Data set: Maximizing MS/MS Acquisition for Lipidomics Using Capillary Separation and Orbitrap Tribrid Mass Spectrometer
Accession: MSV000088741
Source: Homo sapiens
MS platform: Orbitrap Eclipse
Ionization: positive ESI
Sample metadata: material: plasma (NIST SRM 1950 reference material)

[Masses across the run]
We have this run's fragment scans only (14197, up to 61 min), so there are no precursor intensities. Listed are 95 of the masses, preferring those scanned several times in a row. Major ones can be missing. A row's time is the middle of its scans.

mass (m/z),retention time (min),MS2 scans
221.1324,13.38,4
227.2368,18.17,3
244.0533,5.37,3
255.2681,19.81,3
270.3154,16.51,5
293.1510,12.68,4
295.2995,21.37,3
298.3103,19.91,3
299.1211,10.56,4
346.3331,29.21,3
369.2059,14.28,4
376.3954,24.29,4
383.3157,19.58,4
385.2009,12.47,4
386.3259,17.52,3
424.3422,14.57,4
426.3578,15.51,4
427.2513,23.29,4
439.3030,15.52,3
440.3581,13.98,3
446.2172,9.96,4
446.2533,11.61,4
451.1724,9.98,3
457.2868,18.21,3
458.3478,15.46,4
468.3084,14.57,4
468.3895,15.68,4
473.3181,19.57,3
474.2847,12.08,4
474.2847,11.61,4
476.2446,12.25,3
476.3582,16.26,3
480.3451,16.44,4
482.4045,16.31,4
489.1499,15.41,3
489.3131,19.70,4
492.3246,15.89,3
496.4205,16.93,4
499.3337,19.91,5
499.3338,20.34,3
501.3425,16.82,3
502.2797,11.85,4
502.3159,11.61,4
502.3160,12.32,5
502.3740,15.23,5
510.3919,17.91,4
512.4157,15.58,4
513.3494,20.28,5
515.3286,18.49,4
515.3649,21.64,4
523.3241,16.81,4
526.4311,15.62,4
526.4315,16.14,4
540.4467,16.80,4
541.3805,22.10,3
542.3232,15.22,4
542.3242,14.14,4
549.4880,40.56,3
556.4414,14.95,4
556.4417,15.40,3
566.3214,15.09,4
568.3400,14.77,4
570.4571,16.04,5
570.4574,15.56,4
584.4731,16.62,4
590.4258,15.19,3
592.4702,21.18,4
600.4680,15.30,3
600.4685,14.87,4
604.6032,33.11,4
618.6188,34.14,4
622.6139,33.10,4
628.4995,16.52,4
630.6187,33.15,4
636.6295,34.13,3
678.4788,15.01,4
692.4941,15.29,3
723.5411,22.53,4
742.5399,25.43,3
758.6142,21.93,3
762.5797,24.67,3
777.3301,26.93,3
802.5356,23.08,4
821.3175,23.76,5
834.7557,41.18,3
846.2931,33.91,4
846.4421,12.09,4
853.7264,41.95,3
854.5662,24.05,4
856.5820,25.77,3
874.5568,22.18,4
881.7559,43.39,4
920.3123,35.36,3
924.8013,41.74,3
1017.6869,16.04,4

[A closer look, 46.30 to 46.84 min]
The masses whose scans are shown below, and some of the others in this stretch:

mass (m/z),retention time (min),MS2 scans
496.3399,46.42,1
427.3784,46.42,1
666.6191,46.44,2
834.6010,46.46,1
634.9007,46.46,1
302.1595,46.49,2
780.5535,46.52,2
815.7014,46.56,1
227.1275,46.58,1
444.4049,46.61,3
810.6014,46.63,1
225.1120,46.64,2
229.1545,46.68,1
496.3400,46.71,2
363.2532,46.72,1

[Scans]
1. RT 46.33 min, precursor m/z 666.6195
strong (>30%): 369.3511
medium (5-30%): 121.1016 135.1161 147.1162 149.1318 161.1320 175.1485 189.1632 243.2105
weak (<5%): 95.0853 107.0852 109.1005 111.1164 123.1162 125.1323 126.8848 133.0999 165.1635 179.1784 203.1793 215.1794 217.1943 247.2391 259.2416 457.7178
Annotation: [M+NH4]+ of CE 18:2, C45H76O2 (rule-based lipid annotation). Double-bond position and branching are not determined.
Fragment ions:
95.0853 = C7H11+
121.1016 = C9H13+
135.1161 = C10H15+
147.1162 = C11H15+
149.1318 = C11H17+
161.1320 = C12H17+
175.1485 = C13H19+
189.1632 = C14H21+
215.1794 = C16H23+
243.2105 = C18H27+
259.2416 = C19H31+
369.3511 = C27H45+

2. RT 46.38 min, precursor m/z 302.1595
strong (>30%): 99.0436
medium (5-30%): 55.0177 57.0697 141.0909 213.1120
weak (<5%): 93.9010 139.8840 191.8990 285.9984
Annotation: C14H24NO6+; most likely C14H20O6 as [M+NH4]+. No structure assigned.
Fragment ions:
55.0177 = C3H3O+
57.0697 = C4H9+
99.0436 = C5H7O2+
141.0909 = C8H13O2+
213.1120 = C11H17O4+ loss of C3H7NO2

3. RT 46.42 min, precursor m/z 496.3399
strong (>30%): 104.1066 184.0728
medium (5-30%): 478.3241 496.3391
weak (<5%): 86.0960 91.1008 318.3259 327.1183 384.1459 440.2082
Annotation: Fragments are those of a lysophosphatidylcholine. Mass fits LPC 16:0, C24H50NO7P, as [M+H]+.
Fragment ions:
104.1066 = C5H14NO+
184.0728 = C5H15NO4P+
496.3391 = C24H51NO7P+ (precursor)

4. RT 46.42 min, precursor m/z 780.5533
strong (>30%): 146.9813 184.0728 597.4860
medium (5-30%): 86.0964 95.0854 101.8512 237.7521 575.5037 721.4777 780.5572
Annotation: Composition C42H80NNaO8P+; not identified further. Likely class: Glycerophospholipids.
Fragment ions:
86.0964 = C5H12N+
95.0854 = C7H11+
146.9813 = C2H5NaO4P+
597.4860 = C39H65O4+
721.4777 = C39H71NaO8P+ loss of C3H9N
780.5572 = C42H80NNaO8P+ (precursor)

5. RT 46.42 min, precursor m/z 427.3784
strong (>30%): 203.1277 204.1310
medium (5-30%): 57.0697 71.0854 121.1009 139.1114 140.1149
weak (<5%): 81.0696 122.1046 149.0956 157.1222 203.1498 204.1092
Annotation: C26H51O4+; most likely C26H50O4 as [M+H]+. No structure assigned. Likely class: Fatty Acyls.
Fragment ions:
57.0697 = C4H9+
71.0854 = C5H11+
81.0696 = C6H9+
121.1009 = C9H13+
139.1114 = C9H15O+
203.1277 = C10H19O4+

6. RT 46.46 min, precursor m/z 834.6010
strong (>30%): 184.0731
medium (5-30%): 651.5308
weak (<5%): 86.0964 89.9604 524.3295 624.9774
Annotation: Level 3: PC 40:6 | C48H84NO8P | [M+H]+.
Fragment ions:
184.0731 = C5H15NO4P+

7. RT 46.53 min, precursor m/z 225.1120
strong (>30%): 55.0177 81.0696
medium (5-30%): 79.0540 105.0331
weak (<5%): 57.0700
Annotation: Composition C12H17O4+; not identified further.
Fragment ions:
55.0177 = C3H3O+
79.0540 = C6H7+
81.0696 = C6H9+
105.0331 = C7H5O+

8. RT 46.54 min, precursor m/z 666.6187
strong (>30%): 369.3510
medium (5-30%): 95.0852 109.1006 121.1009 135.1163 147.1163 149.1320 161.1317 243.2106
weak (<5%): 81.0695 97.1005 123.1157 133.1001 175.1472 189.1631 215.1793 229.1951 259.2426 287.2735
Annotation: CE 18:2, C45H76O2, [M+NH4]+; cholesteryl ester by its class-specific fragments. Double-bond position and branching are not determined.
Fragment ions:
95.0852 = C7H11+
109.1006 = C8H13+
121.1009 = C9H13+
135.1163 = C10H15+
147.1163 = C11H15+
149.1320 = C11H17+
161.1317 = C12H17+
175.1472 = C13H19+
243.2106 = C18H27+
369.3510 = C27H45+

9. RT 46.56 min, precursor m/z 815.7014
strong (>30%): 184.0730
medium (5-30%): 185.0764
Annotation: Lipid SM 42:1;O2 (C47H95N2O6P, [M+H]+); chains and positions are not fixed.
Fragment ions:
184.0730 = C5H15NO4P+

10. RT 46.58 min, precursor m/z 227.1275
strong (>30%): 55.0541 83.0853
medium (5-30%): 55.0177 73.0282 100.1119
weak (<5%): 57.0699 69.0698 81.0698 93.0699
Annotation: C12H19O4+; most likely C12H18O4 as [M+H]+. No structure assigned.
Fragment ions:
55.0177 = C3H3O+
55.0541 = C4H7+
73.0282 = C3H5O2+
83.0853 = C6H11+
Structure candidates for C12H18O4 [M+H]+, most likely first:
1,6-Bis(acryloyloxy)hexane, C=CC(=O)OCCCCCCOC(=O)C=C (49%)
(3-methyl-5-prop-2-enoyloxypentyl) prop-2-enoate, C=CC(=O)OCCC(C)CCOC(=O)C=C (7%)
2-prop-2-enoyloxyhexyl prop-2-enoate, C=CC(=O)OCC(CCCC)OC(=O)C=C (4%)
5-prop-2-enoyloxyhexyl prop-2-enoate, C=CC(=O)OCCCCC(C)OC(=O)C=C (4%)
not listed (36%)

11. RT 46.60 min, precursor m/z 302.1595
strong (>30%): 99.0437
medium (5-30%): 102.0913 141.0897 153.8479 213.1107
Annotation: C14H24NO6+; most likely C14H20O6 as [M+NH4]+. No structure assigned.
Fragment ions:
99.0437 = C5H7O2+
141.0897 = C8H13O2+
213.1107 = C11H17O4+ loss of C3H7NO2

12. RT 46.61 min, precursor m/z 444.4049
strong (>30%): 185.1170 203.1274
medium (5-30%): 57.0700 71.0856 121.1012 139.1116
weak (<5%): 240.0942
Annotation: C26H54NO4+; most likely C26H50O4 as [M+NH4]+. No structure assigned. Likely class: Fatty Acyls.
Fragment ions:
57.0700 = C4H9+
71.0856 = C5H11+
121.1012 = C9H13+
139.1116 = C9H15O+
185.1170 = C10H17O3+
203.1274 = C10H19O4+
Structure candidates for C26H50O4 [M+NH4]+, most likely first:
bis (2ethylhexyl) sebacate, CCCCC(CC)COC(=O)CCCCCCCCC(=O)OCC(CC)CCCC (22%)
Dioctyl sebacate, CCCCCCCCOC(=O)CCCCCCCCC(=O)OCCCCCCCC (8%)
not listed (70%)

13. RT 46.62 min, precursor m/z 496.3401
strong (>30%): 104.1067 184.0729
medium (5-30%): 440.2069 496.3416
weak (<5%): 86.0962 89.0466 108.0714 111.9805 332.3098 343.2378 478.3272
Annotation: lysophosphatidylcholine; LPC 16:0; C24H50NO7P; [M+H]+.
Fragment ions:
86.0962 = C5H12N+
104.1067 = C5H14NO+
184.0729 = C5H15NO4P+
478.3272 = C24H49NO6P+ loss of H2O
496.3416 = C24H51NO7P+ (precursor)

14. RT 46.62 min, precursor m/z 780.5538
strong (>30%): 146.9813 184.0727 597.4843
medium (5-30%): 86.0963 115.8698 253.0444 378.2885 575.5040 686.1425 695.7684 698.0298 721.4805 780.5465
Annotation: Composition C42H80NNaO8P+; not identified further. Likely class: Glycerophospholipids.
Fragment ions:
86.0963 = C5H12N+
146.9813 = C2H5NaO4P+
253.0444 = C6H15NaO7P+
780.5465 = C42H80NNaO8P+ (precursor)

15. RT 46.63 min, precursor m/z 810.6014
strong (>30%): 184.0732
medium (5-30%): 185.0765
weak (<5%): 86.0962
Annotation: [M+H]+ of PC 38:4, C46H84NO8P (rule-based lipid annotation).
Fragment ions:
184.0732 = C5H15NO4P+

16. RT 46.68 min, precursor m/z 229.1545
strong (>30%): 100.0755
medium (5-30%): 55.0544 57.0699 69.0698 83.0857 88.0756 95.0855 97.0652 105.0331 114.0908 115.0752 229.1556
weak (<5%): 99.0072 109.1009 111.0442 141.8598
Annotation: Ion formula probably C11H21N2O3+.
Fragment ions:
55.0544 = C4H7+
57.0699 = C4H9+
69.0698 = C5H9+
83.0857 = C6H11+
88.0756 = C4H10NO+
95.0855 = C7H11+
97.0652 = C6H9O+
100.0755 = C5H10NO+
105.0331 = C7H5O+
109.1009 = C8H13+
111.0442 = C6H7O2+
114.0908 = C6H12NO+
115.0752 = C6H11O2+
229.1556 = C11H21N2O3+ (precursor)

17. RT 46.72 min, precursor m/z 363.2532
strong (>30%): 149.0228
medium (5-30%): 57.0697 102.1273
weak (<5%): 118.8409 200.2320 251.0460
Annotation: C22H35O4+; most likely C22H34O4 as [M+H]+. No structure assigned. Likely class: Benzene and substituted derivatives.
Fragment ions:
57.0697 = C4H9+
149.0228 = C8H5O3+

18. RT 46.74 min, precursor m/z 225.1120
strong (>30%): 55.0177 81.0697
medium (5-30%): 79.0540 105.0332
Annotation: Composition C12H17O4+; not identified further.
Fragment ions:
55.0177 = C3H3O+
79.0540 = C6H7+
81.0697 = C6H9+
105.0332 = C7H5O+

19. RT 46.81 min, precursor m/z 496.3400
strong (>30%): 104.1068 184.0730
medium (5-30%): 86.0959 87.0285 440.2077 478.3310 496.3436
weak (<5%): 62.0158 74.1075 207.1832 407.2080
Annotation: lysophosphatidylcholine; LPC 16:0; C24H50NO7P; [M+H]+.
Fragment ions:
86.0959 = C5H12N+
104.1068 = C5H14NO+
184.0730 = C5H15NO4P+
496.3436 = C24H51NO7P+ (precursor)

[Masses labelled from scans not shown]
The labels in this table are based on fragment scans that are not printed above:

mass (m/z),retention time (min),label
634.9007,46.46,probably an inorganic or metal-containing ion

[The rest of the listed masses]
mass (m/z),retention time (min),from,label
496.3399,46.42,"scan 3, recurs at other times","LPC 16:0, C24H50NO7P [M+H]+ (perhaps background, or a peak's tail)"
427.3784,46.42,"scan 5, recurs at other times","probably C26H50O4 [M+H]+ (perhaps background, or a peak's tail)"
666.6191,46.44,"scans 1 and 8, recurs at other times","CE 18:2, C45H76O2 [M+NH4]+ (perhaps background, or a peak's tail)"
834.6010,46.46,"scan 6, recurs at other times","PC 40:6, C48H84NO8P [M+H]+ (perhaps background, or a peak's tail)"
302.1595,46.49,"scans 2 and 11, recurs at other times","probably C14H20O6 [M+NH4]+ (perhaps background, or a peak's tail)"
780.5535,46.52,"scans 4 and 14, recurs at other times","C42H80NNaO8P+ (perhaps background, or a peak's tail)"
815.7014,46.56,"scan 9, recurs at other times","SM 42:1;O2, C47H95N2O6P [M+H]+ (perhaps background, or a peak's tail)"
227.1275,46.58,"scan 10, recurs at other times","probably C12H18O4 [M+H]+ (perhaps background, or a peak's tail)"
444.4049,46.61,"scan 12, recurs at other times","probably C26H50O4 [M+NH4]+ (perhaps background, or a peak's tail)"
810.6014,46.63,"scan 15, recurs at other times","PC 38:4, C46H84NO8P [M+H]+ (perhaps background, or a peak's tail)"
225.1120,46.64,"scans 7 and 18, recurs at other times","C12H17O4+ (perhaps background, or a peak's tail)"
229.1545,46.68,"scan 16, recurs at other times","tentatively C11H21N2O3+ (perhaps background, or a peak's tail)"
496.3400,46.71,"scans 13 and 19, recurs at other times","LPC 16:0, C24H50NO7P [M+H]+ (perhaps background, or a peak's tail)"
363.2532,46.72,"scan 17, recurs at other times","probably C22H34O4 [M+H]+ (perhaps background, or a peak's tail)"